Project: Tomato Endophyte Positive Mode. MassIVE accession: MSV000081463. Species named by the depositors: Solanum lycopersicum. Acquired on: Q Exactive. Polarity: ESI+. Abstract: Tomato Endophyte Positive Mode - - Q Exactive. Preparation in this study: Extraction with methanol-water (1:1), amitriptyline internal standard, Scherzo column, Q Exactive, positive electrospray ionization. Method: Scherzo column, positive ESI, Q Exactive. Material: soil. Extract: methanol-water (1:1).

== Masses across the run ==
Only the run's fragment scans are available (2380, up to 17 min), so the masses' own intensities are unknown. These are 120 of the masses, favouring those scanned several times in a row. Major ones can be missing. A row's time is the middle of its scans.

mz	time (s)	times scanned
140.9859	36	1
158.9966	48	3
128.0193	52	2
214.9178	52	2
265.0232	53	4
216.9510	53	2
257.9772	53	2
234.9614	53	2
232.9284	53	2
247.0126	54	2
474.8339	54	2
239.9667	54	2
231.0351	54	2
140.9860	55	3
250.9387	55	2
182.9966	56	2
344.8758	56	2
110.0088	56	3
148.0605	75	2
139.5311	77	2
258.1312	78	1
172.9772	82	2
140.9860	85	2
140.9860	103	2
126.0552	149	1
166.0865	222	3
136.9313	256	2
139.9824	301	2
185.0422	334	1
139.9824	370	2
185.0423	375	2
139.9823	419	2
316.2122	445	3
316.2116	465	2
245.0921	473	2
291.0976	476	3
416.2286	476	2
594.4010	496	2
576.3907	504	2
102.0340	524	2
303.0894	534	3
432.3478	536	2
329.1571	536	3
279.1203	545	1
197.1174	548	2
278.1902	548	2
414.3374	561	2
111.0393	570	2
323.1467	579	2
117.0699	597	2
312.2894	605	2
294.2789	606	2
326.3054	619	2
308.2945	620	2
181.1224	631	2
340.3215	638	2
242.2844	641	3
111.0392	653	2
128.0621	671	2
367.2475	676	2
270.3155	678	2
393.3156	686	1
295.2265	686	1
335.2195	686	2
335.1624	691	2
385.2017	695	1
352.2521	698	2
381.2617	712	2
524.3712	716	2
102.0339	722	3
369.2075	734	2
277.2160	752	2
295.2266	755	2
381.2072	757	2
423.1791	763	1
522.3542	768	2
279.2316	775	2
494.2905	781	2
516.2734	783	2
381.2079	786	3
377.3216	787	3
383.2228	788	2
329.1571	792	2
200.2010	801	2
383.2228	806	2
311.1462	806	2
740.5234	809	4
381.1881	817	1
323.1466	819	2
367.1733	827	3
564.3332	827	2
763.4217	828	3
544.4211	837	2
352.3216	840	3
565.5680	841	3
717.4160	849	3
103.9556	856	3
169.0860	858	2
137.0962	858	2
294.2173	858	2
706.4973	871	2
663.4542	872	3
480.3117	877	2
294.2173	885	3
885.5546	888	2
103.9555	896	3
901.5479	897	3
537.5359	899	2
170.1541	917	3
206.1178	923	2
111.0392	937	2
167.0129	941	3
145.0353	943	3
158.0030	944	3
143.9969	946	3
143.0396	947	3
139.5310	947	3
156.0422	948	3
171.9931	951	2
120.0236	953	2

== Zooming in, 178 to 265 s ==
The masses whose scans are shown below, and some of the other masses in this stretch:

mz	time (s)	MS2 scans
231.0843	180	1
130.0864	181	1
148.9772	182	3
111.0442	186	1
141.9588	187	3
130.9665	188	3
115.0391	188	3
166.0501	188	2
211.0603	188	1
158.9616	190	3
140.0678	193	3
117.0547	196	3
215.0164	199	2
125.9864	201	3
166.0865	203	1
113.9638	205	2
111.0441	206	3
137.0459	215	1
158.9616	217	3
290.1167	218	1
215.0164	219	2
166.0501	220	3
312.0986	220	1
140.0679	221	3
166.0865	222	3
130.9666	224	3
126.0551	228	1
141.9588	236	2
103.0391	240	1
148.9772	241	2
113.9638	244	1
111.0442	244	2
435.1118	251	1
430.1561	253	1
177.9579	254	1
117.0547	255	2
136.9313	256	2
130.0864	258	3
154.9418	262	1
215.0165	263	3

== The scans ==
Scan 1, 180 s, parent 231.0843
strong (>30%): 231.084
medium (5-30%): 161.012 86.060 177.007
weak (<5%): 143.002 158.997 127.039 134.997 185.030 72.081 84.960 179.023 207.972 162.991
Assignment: Ion formula probably C8H16NaO6+. This ion alone may not settle the call.

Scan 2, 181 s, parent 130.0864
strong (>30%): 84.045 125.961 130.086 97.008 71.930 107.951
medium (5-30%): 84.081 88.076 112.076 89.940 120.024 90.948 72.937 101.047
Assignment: Losses from the precursor: H2O to 112.076, C2H2O to 88.076, CH2O2 to 84.081, C2H6O to 84.045. C6H12NO2+; most likely C6H11NO2 as [M+H]+. No structure assigned. Some main peaks are unassigned, so the spectrum may be mixed.

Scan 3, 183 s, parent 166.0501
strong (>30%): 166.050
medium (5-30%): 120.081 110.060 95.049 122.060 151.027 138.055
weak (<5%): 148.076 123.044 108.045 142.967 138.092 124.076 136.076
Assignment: Losses from the precursor: CO to 138.055, HNCO to 123.044, CO2 to 122.060. Assigned product ions: 122.060 C7H8NO+, 110.060 C6H8NO+, 95.049 C6H7O+. C8H8NO3+; most likely C8H7NO3 as [M+H]+. No structure assigned. Confidence 0.87.
Structure candidates for C8H7NO3 [M+H]+, most likely first:
Coixol, COc1ccc2nc(O)oc2c1, p=45%
5-methoxy-3H-1,3-benzoxazol-2-one, COc1ccc2oc(=O)[nH]c2c1, p=11%
none of these, p=44%

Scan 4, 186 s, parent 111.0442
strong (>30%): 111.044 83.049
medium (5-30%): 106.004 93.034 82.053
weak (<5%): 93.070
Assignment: Losses from the precursor: CO to 83.049. Fragment formulas: 93.034 C6H5O+, 83.049 C5H7O+. C6H7O2+; most likely C6H6O2 as [M+H]+. No structure assigned. Confidence 0.82.
Structure candidates for C6H6O2 [M+H]+, most likely first:
Hydroquinone, Oc1ccc(O)cc1, p=9%
Resorcinol, Oc1cccc(O)c1, p=6%
Catechol, Oc1ccccc1O, p=6%
5-Methylfurfural, Cc1ccc(C=O)o1, p=4%
none of these, p=75%

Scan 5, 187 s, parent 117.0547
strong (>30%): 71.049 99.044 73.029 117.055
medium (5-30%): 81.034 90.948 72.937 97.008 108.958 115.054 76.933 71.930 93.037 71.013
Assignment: Losses from the precursor: H2O to 99.044, 2 H2O to 81.034, CH2O2 to 71.049. Assigned ions: 99.044 C5H7O2+, 81.034 C5H5O+, 73.029 C3H5O2+, 71.049 C4H7O+. C5H9O3+; most likely C5H8O3 as [M+H]+. No structure assigned. Confidence 0.73.

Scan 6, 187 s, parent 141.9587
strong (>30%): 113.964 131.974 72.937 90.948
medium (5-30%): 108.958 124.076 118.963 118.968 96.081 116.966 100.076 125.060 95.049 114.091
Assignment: Reads as inorganic or metal-containing ion. Confidence 0.80.

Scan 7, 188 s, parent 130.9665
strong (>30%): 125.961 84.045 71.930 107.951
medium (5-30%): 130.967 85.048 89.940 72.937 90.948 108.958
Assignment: Likely iron adduct ion: FeC2H5NO2+. Confidence 0.97.

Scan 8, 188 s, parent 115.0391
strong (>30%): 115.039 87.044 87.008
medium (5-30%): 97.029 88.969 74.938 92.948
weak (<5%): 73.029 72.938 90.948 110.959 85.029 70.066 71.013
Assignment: Losses from the precursor: H2O to 97.029, CO to 87.044, C2H4 to 87.008. C5H7O3+; most likely C5H6O3 as [M+H]+. No structure assigned. This scan alone may not settle the call. Confidence 0.80.
Structure candidates for C5H6O3 [M+H]+, most likely first:
4-hydroxy-2,3-dihydropyran-6-one, O=C1C=C(O)CCO1, p=8%
2,3-dihydro-1,4-dioxepin-5-one, O=C1C=COCCO1, p=4%
CC1=C(O)C(=O)CO1, p=4%
none of these, p=84%

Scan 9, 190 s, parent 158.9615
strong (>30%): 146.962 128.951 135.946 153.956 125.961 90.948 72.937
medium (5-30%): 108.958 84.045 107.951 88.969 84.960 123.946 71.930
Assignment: Reads as salt cluster ion. Confidence 0.80.

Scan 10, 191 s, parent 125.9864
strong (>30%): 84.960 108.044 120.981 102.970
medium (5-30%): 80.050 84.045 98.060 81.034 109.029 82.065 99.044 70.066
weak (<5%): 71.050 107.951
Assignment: Likely calcium adduct ion: CaC3H4NO2+. Confidence 0.65.

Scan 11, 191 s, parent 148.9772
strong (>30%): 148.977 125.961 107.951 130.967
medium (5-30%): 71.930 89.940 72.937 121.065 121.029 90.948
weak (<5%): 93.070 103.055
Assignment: Likely iron adduct ion: FeC2H7NO3+. Confidence 0.97.

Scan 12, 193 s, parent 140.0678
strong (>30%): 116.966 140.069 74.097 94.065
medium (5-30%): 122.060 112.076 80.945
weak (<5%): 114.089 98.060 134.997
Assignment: Reads as inorganic or metal-containing ion. This scan alone may not settle the call. Confidence 0.77.

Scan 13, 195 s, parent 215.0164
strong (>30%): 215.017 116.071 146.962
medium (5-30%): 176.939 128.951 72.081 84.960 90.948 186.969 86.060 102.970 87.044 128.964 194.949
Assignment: Reads as inorganic or metal-containing ion. Confidence 0.80.

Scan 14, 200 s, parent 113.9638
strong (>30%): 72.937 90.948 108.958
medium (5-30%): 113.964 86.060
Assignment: Likely iron adduct ion: FeC2H4NO+. Confidence 0.97.

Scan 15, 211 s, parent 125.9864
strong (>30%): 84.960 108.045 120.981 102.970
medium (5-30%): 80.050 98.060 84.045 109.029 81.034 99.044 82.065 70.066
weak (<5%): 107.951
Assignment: Likely calcium adduct ion: CaC3H4NO2+. Confidence 0.65.

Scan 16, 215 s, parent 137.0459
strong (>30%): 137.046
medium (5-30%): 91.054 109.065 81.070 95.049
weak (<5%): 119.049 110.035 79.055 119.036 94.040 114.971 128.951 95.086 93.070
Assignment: Losses from the precursor: H2O to 119.036, HCN to 110.035, HNCO to 94.040. Fragment formulas: 119.036 C5H3N4+, 110.035 C4H4N3O+, 94.040 C4H4N3+. The ion is C5H5N4O+.

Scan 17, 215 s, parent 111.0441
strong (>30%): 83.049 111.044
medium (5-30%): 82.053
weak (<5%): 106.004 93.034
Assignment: Losses from the precursor: CO to 83.049. Fragments: 93.034 C6H5O+, 83.049 C5H7O+. C6H7O2+; most likely C6H6O2 as [M+H]+. No structure assigned. Confidence 0.82.
Structure candidates for C6H6O2 [M+H]+, most likely first:
Hydroquinone, Oc1ccc(O)cc1, p=9%
Resorcinol, Oc1cccc(O)c1, p=6%
Catechol, Oc1ccccc1O, p=6%
5-Methylfurfural, Cc1ccc(C=O)o1, p=4%
none of these, p=75%

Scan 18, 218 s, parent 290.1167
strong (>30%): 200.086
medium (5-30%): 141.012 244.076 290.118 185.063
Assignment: Losses from the precursor: C2H6O to 244.076. Candidate ion formulas, none certain: C11H20N3O4S+ 0.67. Top candidate: [M+H]+ of C11H19N3O4S. Assuming C11H20N3O4S+: fragments: 244.076 C9H14N3O3S+, 200.086 C8H14N3OS+, 185.063 C9H13O2S+, 141.012 C5H5N2OS+.

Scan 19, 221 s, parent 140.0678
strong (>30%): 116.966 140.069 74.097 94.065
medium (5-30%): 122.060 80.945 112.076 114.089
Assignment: Reads as inorganic or metal-containing ion. This scan alone may not settle the call. Confidence 0.77.

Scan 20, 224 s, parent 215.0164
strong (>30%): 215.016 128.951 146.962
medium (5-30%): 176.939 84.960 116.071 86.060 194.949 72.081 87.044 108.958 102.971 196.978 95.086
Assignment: Reads as inorganic or metal-containing ion. Confidence 0.80.

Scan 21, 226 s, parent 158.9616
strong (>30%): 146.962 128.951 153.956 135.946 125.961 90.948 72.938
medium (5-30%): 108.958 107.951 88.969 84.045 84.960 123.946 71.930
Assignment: Reads as salt cluster ion. Confidence 0.80.

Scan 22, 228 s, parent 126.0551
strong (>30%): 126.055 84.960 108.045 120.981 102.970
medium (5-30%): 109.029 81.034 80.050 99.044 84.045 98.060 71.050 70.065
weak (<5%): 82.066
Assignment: Losses from the precursor: NH3 to 109.029, H2O to 108.045, CH3NO to 81.034, CH2O2 to 80.050. Fragments: 109.029 C6H5O2+, 108.045 C6H6NO+, 81.034 C5H5O+, 80.050 C5H6N+. C6H8NO2+; most likely C6H7NO2 as [M+H]+. No structure assigned. Confidence 0.71.
Structure candidates for C6H7NO2 [M+H]+, most likely first:
4-Aminocatechol, Nc1ccc(O)c(O)c1, p=10%
aminohydroquinone, Nc1cc(O)ccc1O, p=5%
none of these, p=85%

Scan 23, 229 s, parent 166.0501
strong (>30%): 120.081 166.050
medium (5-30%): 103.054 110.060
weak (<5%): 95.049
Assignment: The ion is C8H8NO3+. This scan alone may not settle the call. Some main peaks are unassigned, so the spectrum may be mixed.

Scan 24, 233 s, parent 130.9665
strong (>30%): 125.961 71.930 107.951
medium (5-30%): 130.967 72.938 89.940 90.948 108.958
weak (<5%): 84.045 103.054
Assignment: Reads as inorganic or metal-containing ion. Confidence 0.80.

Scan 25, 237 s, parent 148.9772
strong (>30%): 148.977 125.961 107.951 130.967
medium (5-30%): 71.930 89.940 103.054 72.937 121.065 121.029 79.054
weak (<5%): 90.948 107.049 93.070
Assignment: Likely iron adduct ion: FeC2H7NO3+. Confidence 0.97.

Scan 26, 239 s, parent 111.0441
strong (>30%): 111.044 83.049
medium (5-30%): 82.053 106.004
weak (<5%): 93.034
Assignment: Losses from the precursor: CO to 83.049. Fragments: 93.034 C6H5O+, 83.049 C5H7O+. C6H7O2+; most likely C6H6O2 as [M+H]+. No structure assigned. Confidence 0.82.
Structure candidates for C6H6O2 [M+H]+, most likely first:
Hydroquinone, Oc1ccc(O)cc1, p=9%
Resorcinol, Oc1cccc(O)c1, p=6%
Catechol, Oc1ccccc1O, p=6%
5-Methylfurfural, Cc1ccc(C=O)o1, p=4%
none of these, p=75%

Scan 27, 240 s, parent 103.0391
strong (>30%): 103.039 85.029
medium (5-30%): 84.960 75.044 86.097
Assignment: Losses from the precursor: H2O to 85.029, CO to 75.044. By mass alone: 85.029 C4H5O2+, 75.044 C3H7O2+.

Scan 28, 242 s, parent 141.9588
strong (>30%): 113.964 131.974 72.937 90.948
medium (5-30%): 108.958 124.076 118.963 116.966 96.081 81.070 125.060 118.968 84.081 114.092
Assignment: Reads as inorganic or metal-containing ion. Confidence 0.80.

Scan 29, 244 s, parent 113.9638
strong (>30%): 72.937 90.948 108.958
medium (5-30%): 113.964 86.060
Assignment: Likely iron adduct ion: FeC2H4NO+. Confidence 0.97.

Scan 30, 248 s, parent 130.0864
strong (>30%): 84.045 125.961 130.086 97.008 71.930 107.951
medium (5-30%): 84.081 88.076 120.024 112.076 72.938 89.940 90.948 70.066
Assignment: Losses from the precursor: H2O to 112.076, C2H2O to 88.076, CH2O2 to 84.081, C2H6O to 84.045. Assigned ions: 112.076 C6H10NO+, 88.076 C4H10NO+, 84.081 C5H10N+, 84.045 C4H6NO+. C6H12NO2+; most likely C6H11NO2 as [M+H]+. No structure assigned. Some main peaks are unassigned, so the spectrum may be mixed.

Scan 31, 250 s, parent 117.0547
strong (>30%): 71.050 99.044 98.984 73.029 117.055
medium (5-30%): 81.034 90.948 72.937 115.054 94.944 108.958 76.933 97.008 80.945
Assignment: Losses from the precursor: H2O to 99.044, 2 H2O to 81.034, CH2O2 to 71.050. Fragments: 99.044 C5H7O2+, 73.029 C3H5O2+, 71.050 C4H7O+. C5H9O3+; most likely C5H8O3 as [M+H]+. No structure assigned. Confidence 0.73.

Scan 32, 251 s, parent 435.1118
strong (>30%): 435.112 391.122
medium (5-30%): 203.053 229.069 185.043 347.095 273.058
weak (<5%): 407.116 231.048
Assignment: Losses from the precursor: CO2 to 391.122. Fragments: 391.122 C14H24NaO11+, 203.053 C6H12NaO6+. C15H24NaO13+; most likely C15H24O13 as [M+Na]+. No structure assigned. Confidence 0.88.

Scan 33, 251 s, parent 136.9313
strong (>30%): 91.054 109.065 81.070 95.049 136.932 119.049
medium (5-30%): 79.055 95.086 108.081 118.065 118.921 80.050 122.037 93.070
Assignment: Losses from the precursor: H2O to 118.921.

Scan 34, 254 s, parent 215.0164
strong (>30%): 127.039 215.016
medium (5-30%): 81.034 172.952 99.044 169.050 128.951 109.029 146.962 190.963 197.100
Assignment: Ion formula probably C6H8NaO7+. Confidence 0.56.
Structure candidates for C6H8O7 [M+Na]+, most likely first:
Citric acid, O=C(O)CC(O)(CC(=O)O)C(=O)O, p=25%
Glucaro-1,4-lactone, O=C1OC(C(O)C(=O)O)C(O)C1O, p=4%
none of these, p=71%

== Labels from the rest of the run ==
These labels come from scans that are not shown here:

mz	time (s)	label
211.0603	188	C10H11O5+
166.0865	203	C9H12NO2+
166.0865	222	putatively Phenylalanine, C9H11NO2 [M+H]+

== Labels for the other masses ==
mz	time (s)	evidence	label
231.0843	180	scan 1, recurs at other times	tentatively C8H16NaO6+ (perhaps background, or a peak's tail)
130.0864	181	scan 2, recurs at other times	probably C6H11NO2 [M+H]+ (the spectrum may be mixed) (perhaps background, or a peak's tail)
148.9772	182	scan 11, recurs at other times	probably an iron adduct ion (perhaps background, or a peak's tail)
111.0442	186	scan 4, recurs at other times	probably C6H6O2 [M+H]+ (perhaps background, or a peak's tail)
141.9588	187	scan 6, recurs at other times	probably an inorganic or metal-containing ion (perhaps background, or a peak's tail)
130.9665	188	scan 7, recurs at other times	probably an iron adduct ion (perhaps background, or a peak's tail)
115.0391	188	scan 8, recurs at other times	probably C5H6O3 [M+H]+ (perhaps background, or a peak's tail)
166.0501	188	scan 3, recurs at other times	probably C8H7NO3 [M+H]+ (perhaps background, or a peak's tail)
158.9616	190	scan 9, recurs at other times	probably a salt cluster ion (perhaps background, or a peak's tail)
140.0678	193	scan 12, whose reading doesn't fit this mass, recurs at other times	not assigned (perhaps background, or a peak's tail)
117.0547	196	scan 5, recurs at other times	probably C5H8O3 [M+H]+ (perhaps background, or a peak's tail)
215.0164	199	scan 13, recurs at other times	probably an inorganic or metal-containing ion (perhaps background, or a peak's tail)
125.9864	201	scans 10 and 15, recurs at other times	probably a calcium adduct ion (perhaps background, or a peak's tail)
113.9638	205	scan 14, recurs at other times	probably an iron adduct ion (perhaps background, or a peak's tail)
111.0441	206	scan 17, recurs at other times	probably C6H6O2 [M+H]+ (perhaps background, or a peak's tail)
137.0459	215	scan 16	probably C5H5N4O+
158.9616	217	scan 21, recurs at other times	probably a salt cluster ion (perhaps background, or a peak's tail)
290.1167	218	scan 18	not assigned
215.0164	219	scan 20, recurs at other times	probably an inorganic or metal-containing ion (perhaps background, or a peak's tail)
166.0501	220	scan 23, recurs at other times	probably C8H8NO3+ (the spectrum may be mixed) (perhaps background, or a peak's tail)
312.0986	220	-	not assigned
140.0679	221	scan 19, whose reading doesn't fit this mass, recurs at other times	not assigned (perhaps background, or a peak's tail)
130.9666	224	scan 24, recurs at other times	probably an inorganic or metal-containing ion (perhaps background, or a peak's tail)
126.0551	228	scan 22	probably C6H7NO2 [M+H]+
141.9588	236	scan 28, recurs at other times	probably an inorganic or metal-containing ion (perhaps background, or a peak's tail)
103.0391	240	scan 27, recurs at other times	not assigned (perhaps background, or a peak's tail)
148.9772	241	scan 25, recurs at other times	probably an iron adduct ion (perhaps background, or a peak's tail)
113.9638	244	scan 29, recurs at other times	probably an iron adduct ion (perhaps background, or a peak's tail)
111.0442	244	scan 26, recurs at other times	probably C6H6O2 [M+H]+ (perhaps background, or a peak's tail)
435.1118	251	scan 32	probably C15H24O13 [M+Na]+
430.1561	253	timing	probably [M+NH4]+ of the molecule that gives 435.1118 (C15H24O13)
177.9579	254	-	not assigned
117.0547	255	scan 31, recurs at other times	probably C5H8O3 [M+H]+ (perhaps background, or a peak's tail)
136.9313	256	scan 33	not assigned
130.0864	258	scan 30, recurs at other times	probably C6H11NO2 [M+H]+ (the spectrum may be mixed) (perhaps background, or a peak's tail)
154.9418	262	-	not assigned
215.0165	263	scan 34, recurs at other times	tentatively C6H8NaO7+ (perhaps background, or a peak's tail)

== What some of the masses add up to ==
- At 251 s, 2 masses probably come from one molecule, C15H24O13: 435.1118 [M+Na]+ and 430.1561 [M+NH4]+.